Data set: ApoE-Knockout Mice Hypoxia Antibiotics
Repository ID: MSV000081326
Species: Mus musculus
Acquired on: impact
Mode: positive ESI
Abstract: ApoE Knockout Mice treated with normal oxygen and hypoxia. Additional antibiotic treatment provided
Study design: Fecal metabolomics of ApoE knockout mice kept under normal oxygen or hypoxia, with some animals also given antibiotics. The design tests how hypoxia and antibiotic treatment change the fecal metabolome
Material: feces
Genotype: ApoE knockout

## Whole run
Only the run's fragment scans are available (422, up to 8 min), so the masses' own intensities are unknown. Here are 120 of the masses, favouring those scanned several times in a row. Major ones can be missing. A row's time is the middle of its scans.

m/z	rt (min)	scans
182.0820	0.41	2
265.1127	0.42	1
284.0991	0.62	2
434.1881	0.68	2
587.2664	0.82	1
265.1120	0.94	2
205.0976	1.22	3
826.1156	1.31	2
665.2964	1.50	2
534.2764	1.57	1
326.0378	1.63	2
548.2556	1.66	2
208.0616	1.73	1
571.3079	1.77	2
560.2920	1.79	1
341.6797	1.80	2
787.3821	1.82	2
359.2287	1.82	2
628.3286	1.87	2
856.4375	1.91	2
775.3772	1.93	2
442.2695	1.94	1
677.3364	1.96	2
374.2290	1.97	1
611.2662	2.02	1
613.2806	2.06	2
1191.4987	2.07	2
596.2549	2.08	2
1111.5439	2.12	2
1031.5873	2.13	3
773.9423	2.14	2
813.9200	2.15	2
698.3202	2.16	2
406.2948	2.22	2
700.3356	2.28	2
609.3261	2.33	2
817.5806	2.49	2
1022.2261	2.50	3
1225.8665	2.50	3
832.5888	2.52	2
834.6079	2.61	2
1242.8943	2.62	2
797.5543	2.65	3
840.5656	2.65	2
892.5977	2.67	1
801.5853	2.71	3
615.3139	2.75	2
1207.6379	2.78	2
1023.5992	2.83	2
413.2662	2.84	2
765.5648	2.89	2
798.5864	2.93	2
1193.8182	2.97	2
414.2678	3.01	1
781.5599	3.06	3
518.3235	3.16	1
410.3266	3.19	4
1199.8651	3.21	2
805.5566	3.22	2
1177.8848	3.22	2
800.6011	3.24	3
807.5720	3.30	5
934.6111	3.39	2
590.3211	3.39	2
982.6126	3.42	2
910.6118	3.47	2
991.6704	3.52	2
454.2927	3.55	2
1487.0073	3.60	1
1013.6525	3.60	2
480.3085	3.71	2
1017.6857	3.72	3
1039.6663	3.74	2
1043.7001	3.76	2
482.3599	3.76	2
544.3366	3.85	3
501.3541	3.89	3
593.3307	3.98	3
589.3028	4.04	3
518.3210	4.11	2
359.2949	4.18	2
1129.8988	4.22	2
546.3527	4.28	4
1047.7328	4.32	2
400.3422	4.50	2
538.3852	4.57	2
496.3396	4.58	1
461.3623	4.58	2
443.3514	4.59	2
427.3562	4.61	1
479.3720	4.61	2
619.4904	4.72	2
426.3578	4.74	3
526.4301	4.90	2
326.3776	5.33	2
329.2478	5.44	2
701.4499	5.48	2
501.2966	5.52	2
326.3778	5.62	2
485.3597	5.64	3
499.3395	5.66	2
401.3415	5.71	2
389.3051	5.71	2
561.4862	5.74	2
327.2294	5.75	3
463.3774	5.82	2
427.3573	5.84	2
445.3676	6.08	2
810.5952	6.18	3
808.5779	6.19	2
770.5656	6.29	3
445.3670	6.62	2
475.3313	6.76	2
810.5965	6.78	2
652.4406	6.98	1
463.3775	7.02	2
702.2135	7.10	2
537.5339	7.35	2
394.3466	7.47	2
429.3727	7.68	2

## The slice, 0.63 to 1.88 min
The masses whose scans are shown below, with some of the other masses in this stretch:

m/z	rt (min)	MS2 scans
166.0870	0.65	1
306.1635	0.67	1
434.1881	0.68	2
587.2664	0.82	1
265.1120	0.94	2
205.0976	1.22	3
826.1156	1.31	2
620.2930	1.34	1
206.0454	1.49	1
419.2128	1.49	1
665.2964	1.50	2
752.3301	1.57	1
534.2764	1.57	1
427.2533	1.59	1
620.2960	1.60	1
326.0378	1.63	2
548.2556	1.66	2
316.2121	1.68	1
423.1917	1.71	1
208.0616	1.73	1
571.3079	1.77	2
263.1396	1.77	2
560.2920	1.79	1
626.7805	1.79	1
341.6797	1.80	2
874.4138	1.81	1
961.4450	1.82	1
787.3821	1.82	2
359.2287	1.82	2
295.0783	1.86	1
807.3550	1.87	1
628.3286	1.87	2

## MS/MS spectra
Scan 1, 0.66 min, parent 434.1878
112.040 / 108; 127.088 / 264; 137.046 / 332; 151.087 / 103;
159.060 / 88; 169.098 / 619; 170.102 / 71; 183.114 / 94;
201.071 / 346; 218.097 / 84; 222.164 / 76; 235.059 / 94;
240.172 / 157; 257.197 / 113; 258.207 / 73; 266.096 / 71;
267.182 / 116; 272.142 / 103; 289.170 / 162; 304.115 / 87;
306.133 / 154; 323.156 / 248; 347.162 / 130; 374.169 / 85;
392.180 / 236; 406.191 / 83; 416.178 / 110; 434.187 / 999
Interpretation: Best ion formula, uncertain: C17H32N5O4S2+.
Annotated peaks: 112.040 C5H6NO2+ | 127.088 C6H11N2O+ | 151.087 C8H11N2O+ | 159.060 C6H11N2OS+ | 169.098 C8H13N2O2+ | 183.114 C9H15N2O2+ | 222.164 C9H24N3OS+ | 240.172 C12H22N3O2+ | 257.197 C12H25N4O2+ | 258.207 C14H28NO3+ | 266.096 C12H16N3O2S+ | 267.182 C13H23N4O2+ | 272.142 C12H22N3O2S+ | 289.170 C12H25N4O2S+ | 304.115 C12H22N3O2S2+ | 347.162 C13H25N5O4S+• | 374.169 C15H28N5O2S2+ (C2H4O2 lost) | 392.180 C15H30N5O3S2+ (C2H2O lost) | 416.178 C17H30N5O3S2+ (H2O lost) | 434.187 C17H32N5O4S2+ precursor

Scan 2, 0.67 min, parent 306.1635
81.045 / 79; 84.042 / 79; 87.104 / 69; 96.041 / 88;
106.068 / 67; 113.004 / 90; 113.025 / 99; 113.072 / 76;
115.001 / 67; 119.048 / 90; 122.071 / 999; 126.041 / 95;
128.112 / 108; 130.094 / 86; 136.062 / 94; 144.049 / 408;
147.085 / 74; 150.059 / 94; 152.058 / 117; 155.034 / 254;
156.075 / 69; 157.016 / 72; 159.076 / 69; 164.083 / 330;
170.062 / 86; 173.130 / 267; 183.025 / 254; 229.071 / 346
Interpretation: Low-mass fragments fit 113.072 C5H9N2O+, 81.045 C4H5N2+.

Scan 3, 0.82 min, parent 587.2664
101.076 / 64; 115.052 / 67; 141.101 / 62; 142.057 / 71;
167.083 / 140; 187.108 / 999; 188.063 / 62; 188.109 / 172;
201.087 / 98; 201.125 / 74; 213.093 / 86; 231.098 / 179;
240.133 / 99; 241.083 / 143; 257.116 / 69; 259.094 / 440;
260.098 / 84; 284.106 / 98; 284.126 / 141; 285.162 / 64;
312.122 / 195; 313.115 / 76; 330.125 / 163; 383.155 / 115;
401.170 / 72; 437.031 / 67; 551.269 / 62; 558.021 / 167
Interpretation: C24H39N6O11+; most likely C24H38N6O11 as [M+H]+. No structure assigned. Class: Polypeptides. This scan alone may not settle the call.
Annotated peaks: 167.083 C8H11N2O2+ | 187.108 C8H15N2O3+ | 201.087 C8H13N2O4+ | 213.093 C14H13O2+ | 231.098 C9H15N2O5+ | 257.116 C12H13N6O+ | 285.162 C17H21N2O2+ | 330.125 C8H20N5O9+
Ranked candidates for C24H38N6O11 [M+H]+: 0.16 CC(NC(=O)C1CCCN1C(=O)C(C)NC(=O)C(C)NC(=O)C(CCC(=O)O)NC(=O)C(N)CCC(=O)O)C(=O)O (in silico) | 0.84 other

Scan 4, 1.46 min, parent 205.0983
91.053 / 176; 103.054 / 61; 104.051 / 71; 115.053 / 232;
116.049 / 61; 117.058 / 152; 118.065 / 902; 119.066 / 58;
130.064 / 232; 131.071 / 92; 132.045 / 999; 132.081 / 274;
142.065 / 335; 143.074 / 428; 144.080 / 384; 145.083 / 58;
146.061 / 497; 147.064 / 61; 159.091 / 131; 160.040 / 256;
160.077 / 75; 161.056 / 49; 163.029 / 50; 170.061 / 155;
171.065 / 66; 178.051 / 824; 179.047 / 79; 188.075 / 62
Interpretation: Tentatively Tryptophan, NC(Cc1c[nH]c2ccccc12)C(=O)O or a related isomer (C11H12N2O2, [M+H]+). This scan alone may not settle the call.
Annotated peaks: 103.054 C8H7+ | 116.049 C8H6N+ (C3H7NO2 lost) | 117.058 C8H7N+• | 118.065 C8H8N+ (C3H5NO2 lost) | 132.045 C8H6NO+ (C3H7NO lost) | 132.081 C9H10N+ (C2H3NO2 lost) | 142.065 C10H8N+ (CH5NO2 lost) | 143.074 C10H9N+• | 144.080 C10H10N+ (CH3NO2 lost) | 146.061 C9H8NO+ (C2H5NO lost) | 160.040 C9H6NO2+ (C2H7N lost) | 160.077 C10H10NO+ (CH3NO lost) | 170.061 C11H8NO+ (H2O + NH3 lost)
Ranked candidates for C11H12N2O2 [M+H]+: 0.45 Tryptophan, NC(Cc1c[nH]c2ccccc12)C(=O)O | 0.55 other

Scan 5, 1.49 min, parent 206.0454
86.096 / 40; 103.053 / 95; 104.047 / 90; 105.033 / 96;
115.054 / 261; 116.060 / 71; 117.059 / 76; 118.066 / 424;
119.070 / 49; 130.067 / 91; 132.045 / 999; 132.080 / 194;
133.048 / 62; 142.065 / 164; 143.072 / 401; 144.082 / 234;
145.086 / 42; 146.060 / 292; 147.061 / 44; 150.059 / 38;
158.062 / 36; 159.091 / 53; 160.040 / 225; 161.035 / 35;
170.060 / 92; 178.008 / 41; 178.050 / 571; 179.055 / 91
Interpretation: C10H8NO4+; most likely C10H7NO4 as [M+H]+. No structure assigned.
Annotated peaks: 115.054 C9H7+ (CHNO4 lost) | 118.066 C8H8N+ (C2O4 lost) | 132.045 C8H6NO+ (C2H2O3 lost) | 160.040 C9H6NO2+ (CH2O2 lost) | 178.050 C9H8NO3+ (CO lost)
Ranked candidates for C10H7NO4 [M+H]+: 0.23 xanthurenic acid, O=C(O)c1cc(O)c2cccc(O)c2n1 | 0.03 3-hydroxykynurenic acid, O=C(O)c1[nH]c2ccccc2c(=O)c1O | 0.74 other

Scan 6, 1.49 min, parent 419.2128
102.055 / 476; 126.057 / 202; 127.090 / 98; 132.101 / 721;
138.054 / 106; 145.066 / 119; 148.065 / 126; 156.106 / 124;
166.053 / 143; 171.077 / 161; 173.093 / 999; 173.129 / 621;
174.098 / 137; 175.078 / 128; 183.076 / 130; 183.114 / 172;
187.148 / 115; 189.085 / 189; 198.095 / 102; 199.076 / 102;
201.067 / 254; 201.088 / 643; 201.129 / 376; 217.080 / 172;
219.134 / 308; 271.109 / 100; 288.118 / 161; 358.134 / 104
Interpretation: Low-mass fragments fit 102.055 C4H8NO2+.

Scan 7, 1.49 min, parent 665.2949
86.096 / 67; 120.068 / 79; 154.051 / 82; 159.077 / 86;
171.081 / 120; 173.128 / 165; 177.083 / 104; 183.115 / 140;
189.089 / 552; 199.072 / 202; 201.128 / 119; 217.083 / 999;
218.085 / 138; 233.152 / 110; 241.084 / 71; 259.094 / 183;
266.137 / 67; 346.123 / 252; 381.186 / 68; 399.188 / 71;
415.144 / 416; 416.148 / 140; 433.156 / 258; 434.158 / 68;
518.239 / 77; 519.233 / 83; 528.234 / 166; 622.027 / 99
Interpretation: C26H45N6O14+; most likely C26H44N6O14 as [M+H]+. No structure assigned. Class: Polypeptides.
Annotated peaks: 86.096 C5H12N+ | 154.051 C7H8NO3+ | 159.077 C6H11N2O3+ | 171.081 C12H11O+ | 173.128 C8H17N2O2+ | 189.089 C8H9N6+ | 201.128 C14H17O+ | 233.152 C11H17N6+ | 519.233 C21H35N4O11+

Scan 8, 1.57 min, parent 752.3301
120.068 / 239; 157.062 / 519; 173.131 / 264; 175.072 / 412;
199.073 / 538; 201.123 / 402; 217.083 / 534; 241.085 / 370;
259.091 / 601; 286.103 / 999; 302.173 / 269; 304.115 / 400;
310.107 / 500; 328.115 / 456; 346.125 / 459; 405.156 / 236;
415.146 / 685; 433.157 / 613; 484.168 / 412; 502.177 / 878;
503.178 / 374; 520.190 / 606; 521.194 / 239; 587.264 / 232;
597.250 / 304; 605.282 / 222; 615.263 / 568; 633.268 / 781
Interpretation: Best ion formula, uncertain: C29H50N7O16+.
Annotated peaks: 120.068 C7H8N2+• | 157.062 C6H9N2O3+ | 199.073 C9H7N6+ | 201.123 C9H17N2O3+ | 241.085 C11H9N6O+ | 587.264 C23H43N2O15+ | 597.250 C24H41N2O15+

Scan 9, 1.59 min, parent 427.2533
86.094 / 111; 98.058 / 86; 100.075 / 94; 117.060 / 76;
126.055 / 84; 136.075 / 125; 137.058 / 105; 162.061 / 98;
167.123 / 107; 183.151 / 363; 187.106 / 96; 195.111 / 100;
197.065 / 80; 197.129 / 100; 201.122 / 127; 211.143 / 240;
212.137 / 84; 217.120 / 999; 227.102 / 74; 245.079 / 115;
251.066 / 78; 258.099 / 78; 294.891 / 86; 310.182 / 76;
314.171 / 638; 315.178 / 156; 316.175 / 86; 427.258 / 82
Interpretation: Best ion formula, uncertain: C20H35N4O6+. This scan alone may not settle the call.
Annotated peaks: 100.075 C5H10NO+ | 126.055 C6H8NO2+ | 136.075 C8H10NO+ | 137.058 C6H7N3O+• | 183.151 C10H19N2O+ | 197.129 C10H17N2O2+ | 201.122 C9H17N2O3+ | 211.143 C11H19N2O2+ | 217.120 C9H17N2O4+ | 227.102 C10H15N2O4+ | 245.079 C9H13N2O6+ | 258.099 C11H16NO6+ | 314.171 C14H24N3O5+ | 315.178 C14H25N3O5+• | 427.258 C20H35N4O6+ precursor

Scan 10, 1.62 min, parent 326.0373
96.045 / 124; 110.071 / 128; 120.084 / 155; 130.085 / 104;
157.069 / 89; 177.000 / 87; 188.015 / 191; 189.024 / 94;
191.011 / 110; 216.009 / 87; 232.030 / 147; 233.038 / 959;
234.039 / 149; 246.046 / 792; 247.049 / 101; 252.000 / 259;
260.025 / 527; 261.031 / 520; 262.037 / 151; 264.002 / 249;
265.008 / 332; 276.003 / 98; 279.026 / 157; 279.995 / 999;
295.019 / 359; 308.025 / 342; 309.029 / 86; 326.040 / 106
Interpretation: Likely Urothion, CSc1c(C(O)CO)sc2nc3nc(N)[nH]c(=O)c3nc12 (C11H11N5O3S2, [M+H]+). Class: Pteridines and derivatives.
Annotated peaks: 96.045 C5H6NO+ | 110.071 C5H8N3+ | 232.030 C9H6N5OS+ (C2H6O2S lost) | 246.046 C10H8N5OS+ (CH4O2S lost) | 252.000 C8H6N5OS2+ (C3H6O2 lost) | 260.025 C10H6N5O2S+ | 261.031 C10H7N5O2S+• | 264.002 C9H6N5OS2+ (*c1sc2nc3nc(N)[nH]c(=O)c3nc2c1SC) | 265.008 C9H7N5OS2+• | 279.026 C10H9N5OS2+• | 279.995 C9H6N5O2S2+ (C2H6O lost) | 295.019 C10H9N5O2S2+• | 326.040 C11H12N5O3S2+ precursor
Ranked candidates for C11H11N5O3S2 [M+H]+: 0.76 Urothion, CSc1c(C(O)CO)sc2nc3nc(N)[nH]c(=O)c3nc12 | 0.24 other

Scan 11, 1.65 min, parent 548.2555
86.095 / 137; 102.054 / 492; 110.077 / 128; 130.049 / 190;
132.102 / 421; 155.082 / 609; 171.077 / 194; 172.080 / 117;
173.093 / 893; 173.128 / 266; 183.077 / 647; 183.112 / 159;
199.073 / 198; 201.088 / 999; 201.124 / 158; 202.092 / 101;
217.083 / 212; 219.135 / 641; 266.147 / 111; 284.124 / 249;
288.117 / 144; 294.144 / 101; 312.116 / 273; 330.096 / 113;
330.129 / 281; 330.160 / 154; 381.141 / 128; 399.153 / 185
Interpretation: C22H38N5O11+; most likely C22H37N5O11 as [M+H]+. No structure assigned. Class: Polypeptides.
Annotated peaks: 132.102 C6H14NO2+ | 155.082 C7H11N2O2+ | 171.077 C7H11N2O3+ | 173.093 C7H13N2O3+ | 173.128 C8H17N2O2+ | 183.077 C8H11N2O3+ | 183.112 C7H13N5O+• | 199.073 C8H11N2O4+ | 201.088 C8H13N2O4+ | 201.124 C9H17N2O3+ | 217.083 C8H13N2O5+ | 219.135 C9H19N2O4+ | 266.147 C8H20N5O5+ | 284.124 C12H18N3O5+ | 288.117 C6H18N5O8+ | 294.144 C14H20N3O4+ | 312.116 C8H18N5O8+ | 330.096 C14H18O9+• | 381.141 C15H25O11+

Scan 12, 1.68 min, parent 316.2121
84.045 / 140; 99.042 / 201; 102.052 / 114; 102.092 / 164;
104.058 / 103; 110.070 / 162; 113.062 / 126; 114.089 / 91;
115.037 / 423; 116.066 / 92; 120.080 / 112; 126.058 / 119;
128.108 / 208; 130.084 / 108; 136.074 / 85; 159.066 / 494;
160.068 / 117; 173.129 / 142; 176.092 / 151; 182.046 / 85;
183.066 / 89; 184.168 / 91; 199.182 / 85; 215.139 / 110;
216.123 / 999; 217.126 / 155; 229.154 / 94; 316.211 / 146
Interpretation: Best ion formula, uncertain: C16H30NO5+.
Annotated peaks: 84.045 C4H6NO+ | 102.092 C5H12NO+ | 120.080 C8H10N+ | 128.108 C7H14NO+ | 159.066 C7H11O4+ | 176.092 C7H14NO4+ | 216.123 C10H18NO4+ | 316.211 C16H30NO5+ precursor
Ranked candidates for C16H29NO5 [M+H]+: 0.40 COC(=O)CCC(=O)OCCN1C(C)(C)CC(O)CC1(C)C | 0.60 other

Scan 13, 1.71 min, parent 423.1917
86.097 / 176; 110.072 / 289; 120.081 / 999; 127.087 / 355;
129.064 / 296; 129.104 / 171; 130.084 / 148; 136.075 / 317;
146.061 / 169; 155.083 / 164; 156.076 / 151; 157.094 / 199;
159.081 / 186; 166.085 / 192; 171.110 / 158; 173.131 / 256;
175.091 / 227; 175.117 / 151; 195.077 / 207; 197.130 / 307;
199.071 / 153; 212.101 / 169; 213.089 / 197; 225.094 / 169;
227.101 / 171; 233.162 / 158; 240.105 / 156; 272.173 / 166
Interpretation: Low-mass fragments fit 120.081 C8H10N+, 86.097 C5H12N+. Commonly read as 120.081 (phenylalanine immonium), 86.097 (leucine or isoleucine immonium), though other structures fit.

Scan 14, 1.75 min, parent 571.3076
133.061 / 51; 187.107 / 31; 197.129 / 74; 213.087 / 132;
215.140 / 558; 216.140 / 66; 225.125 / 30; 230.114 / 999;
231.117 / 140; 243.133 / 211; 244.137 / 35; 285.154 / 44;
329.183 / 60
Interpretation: C25H43N6O9+; most likely C25H42N6O9 as [M+H]+. No structure assigned. Class: Polypeptides.
Annotated peaks: 133.061 C4H9N2O3+ | 197.129 C10H17N2O2+ | 215.140 C10H19N2O3+ | 230.114 C9H16N3O4+ | 243.133 C11H19N2O4+
Ranked candidates for C25H42N6O9 [M+H]+: 0.49 CCC(C)C(NC(=O)C(N)CCC(=O)O)C(=O)NC(C(=O)N1CCCC1C(=O)NC(CC(N)=O)C(=O)O)C(C)C | 0.51 other

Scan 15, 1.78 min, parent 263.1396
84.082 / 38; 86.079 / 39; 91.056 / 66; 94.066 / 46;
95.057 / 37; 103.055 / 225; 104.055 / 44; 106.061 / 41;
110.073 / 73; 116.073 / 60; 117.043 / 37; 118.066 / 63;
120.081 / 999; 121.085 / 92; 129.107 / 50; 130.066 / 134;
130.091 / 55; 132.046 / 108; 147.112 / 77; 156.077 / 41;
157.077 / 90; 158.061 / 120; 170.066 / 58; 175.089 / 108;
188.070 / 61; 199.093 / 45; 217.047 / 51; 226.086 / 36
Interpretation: Best ion formula, uncertain: C14H19N2O3+.
Annotated peaks: 91.056 C7H7+ | 94.066 C6H8N+ | 103.055 C8H7+ | 118.066 C8H8N+ | 120.081 C8H10N+ | 130.066 C9H8N+ | 157.077 C10H9N2+ | 158.061 C10H8NO+ | 188.070 C11H10NO2+ (C3H9NO lost)

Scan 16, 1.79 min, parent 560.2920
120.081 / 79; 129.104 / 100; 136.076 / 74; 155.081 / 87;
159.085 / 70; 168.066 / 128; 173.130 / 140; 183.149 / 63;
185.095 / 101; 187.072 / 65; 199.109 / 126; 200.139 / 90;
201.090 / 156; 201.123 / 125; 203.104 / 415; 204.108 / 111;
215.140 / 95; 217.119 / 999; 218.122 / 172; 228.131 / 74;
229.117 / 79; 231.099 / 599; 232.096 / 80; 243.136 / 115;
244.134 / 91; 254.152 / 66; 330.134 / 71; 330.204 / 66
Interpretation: C24H42N5O10+; most likely C24H41N5O10 as [M+H]+. No structure assigned. Class: Polypeptides. This scan alone may not settle the call.
Annotated peaks: 120.081 C8H10N+ | 136.076 C8H10NO+ | 155.081 C7H11N2O2+ | 168.066 C8H10NO3+ | 173.130 C8H17N2O2+ | 183.149 C10H19N2O+ | 185.095 C11H11N3+• | 187.072 C7H11N2O4+ | 199.109 C9H15N2O3+ | 200.139 C9H18N3O2+ | 201.123 C9H17N2O3+ | 203.104 C8H15N2O4+ | 215.140 C10H19N2O3+ | 217.119 C9H17N2O4+ | 228.131 C5H18N5O5+ | 231.099 C9H15N2O5+ | 243.136 C11H19N2O4+ | 244.134 C15H18NO2+ | 330.204 C15H28N3O5+
Ranked candidates for C24H41N5O10 [M+H]+: 0.11 CCC(C)C(NC(=O)C(CCC(=O)O)NC(=O)C(N)C(C)O)C(=O)N1CCCC1C(=O)NC(C(=O)O)C(C)O (in silico) | 0.07 CC(C)CC(NC(=O)C(CCC(=O)O)NC(=O)C(N)C(C)O)C(=O)N1CCCC1C(=O)NC(C(=O)O)C(C)O (in silico) | 0.82 other

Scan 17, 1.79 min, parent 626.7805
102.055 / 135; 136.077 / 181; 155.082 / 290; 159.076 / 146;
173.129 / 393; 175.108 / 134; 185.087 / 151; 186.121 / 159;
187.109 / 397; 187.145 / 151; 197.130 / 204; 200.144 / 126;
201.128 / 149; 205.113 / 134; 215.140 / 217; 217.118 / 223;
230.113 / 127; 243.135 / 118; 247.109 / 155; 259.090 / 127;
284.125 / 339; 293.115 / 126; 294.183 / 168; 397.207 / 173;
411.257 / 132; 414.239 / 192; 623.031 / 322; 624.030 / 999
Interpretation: Low-mass fragments fit 159.076 C6H11N2O3+, 136.077 C8H10NO+, 102.055 C4H8NO2+. Commonly read as 136.077 (tyrosine immonium), though other structures fit.

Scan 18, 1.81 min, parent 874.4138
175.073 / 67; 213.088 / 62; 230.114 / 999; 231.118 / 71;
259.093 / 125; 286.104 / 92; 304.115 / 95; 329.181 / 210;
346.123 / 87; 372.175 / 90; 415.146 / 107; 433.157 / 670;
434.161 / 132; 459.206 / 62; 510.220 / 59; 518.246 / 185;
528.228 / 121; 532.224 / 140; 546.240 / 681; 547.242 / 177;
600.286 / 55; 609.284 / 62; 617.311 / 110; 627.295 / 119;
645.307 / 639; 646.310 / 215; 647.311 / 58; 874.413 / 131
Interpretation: Best ion formula, uncertain: C36H60N9O16+.
Annotated peaks: 175.073 C7H7N6+ | 874.413 C36H60N9O16+ precursor

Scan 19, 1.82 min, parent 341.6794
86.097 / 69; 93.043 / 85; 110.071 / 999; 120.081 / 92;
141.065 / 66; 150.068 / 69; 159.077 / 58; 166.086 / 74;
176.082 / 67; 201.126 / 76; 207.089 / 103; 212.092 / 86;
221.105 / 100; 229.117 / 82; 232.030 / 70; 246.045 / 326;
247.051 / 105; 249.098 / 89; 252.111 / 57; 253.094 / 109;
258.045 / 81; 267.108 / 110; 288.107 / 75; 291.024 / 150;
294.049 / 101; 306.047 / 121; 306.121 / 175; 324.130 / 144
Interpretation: Low-mass fragments fit 120.081 C8H10N+, 86.097 C5H12N+.

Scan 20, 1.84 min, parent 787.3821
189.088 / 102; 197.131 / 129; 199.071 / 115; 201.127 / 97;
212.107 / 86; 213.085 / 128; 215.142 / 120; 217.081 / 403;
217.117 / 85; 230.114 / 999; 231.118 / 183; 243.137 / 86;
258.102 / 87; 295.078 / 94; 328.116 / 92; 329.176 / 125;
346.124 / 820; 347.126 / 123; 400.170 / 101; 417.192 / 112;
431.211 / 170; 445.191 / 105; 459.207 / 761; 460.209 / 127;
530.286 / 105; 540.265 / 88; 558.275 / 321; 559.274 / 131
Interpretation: Best ion formula, uncertain: C33H55N8O14+.
Annotated peaks: 199.071 C8H11N2O4+ | 212.107 C14H14NO+ | 217.081 C8H13N2O5+ | 258.102 C17H12N3+

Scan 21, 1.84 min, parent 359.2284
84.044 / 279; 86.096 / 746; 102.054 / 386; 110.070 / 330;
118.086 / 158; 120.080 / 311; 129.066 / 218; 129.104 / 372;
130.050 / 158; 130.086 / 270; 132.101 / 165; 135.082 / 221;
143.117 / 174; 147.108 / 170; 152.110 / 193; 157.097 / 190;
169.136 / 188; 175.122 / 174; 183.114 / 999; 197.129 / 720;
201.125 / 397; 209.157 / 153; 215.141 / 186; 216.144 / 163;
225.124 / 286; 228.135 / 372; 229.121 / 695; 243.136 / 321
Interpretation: Best ion formula, uncertain: C16H31N4O5+.
Annotated peaks: 84.044 C4H6NO+ | 86.096 C5H12N+ | 102.054 C4H8NO2+ | 118.086 C5H12NO2+ | 120.080 C8H10N+ | 129.066 C5H9N2O2+ | 130.050 C5H8NO3+ | 130.086 C6H12NO2+ | 135.082 C9H11O+ | 143.117 C7H15N2O+ | 157.097 C7H13N2O2+ | 183.114 C9H15N2O2+ | 197.129 C10H17N2O2+ | 201.125 C9H17N2O3+ | 215.141 C10H19N2O3+ | 225.124 C11H17N2O3+ | 228.135 C10H18N3O3+ | 243.136 C11H19N2O4+
Ranked candidates for C16H30N4O5 [M+H]+: 0.07 Ile-Gln-Val, CCC(C)C(N)C(=O)NC(CCC(N)=O)C(=O)NC(C(=O)O)C(C)C | 0.05 Val-Gln-Ile, CCC(C)C(NC(=O)C(CCC(N)=O)NC(=O)C(N)C(C)C)C(=O)O | 0.88 other

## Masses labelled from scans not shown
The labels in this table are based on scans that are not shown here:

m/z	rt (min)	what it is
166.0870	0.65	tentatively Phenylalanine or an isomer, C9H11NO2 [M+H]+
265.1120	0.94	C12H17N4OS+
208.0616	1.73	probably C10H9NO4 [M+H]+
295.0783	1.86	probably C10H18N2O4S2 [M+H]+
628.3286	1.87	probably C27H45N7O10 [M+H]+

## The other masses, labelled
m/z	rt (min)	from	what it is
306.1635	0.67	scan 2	unknown
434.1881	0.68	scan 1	tentatively C17H32N5O4S2+
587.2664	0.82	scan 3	probably C24H38N6O11 [M+H]+
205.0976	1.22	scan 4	tentatively Tryptophan or an isomer, C11H12N2O2 [M+H]+
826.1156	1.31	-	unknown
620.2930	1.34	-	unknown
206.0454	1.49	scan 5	probably C10H7NO4 [M+H]+
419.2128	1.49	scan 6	unknown
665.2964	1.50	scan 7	probably C26H44N6O14 [M+H]+
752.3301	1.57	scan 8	tentatively C29H50N7O16+
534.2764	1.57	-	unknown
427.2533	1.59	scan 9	tentatively C20H35N4O6+
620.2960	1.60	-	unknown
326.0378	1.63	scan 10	likely Urothion, C11H11N5O3S2 [M+H]+
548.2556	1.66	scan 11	probably C22H37N5O11 [M+H]+
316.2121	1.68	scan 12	tentatively C16H30NO5+
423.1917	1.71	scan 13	unknown
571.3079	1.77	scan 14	probably C25H42N6O9 [M+H]+
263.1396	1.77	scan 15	tentatively C14H19N2O3+
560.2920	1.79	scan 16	probably C24H41N5O10 [M+H]+
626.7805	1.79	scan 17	unknown
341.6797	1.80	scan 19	unknown
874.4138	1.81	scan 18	tentatively C36H60N9O16+
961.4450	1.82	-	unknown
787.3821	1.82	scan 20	tentatively C33H55N8O14+
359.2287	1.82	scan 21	tentatively C16H31N4O5+
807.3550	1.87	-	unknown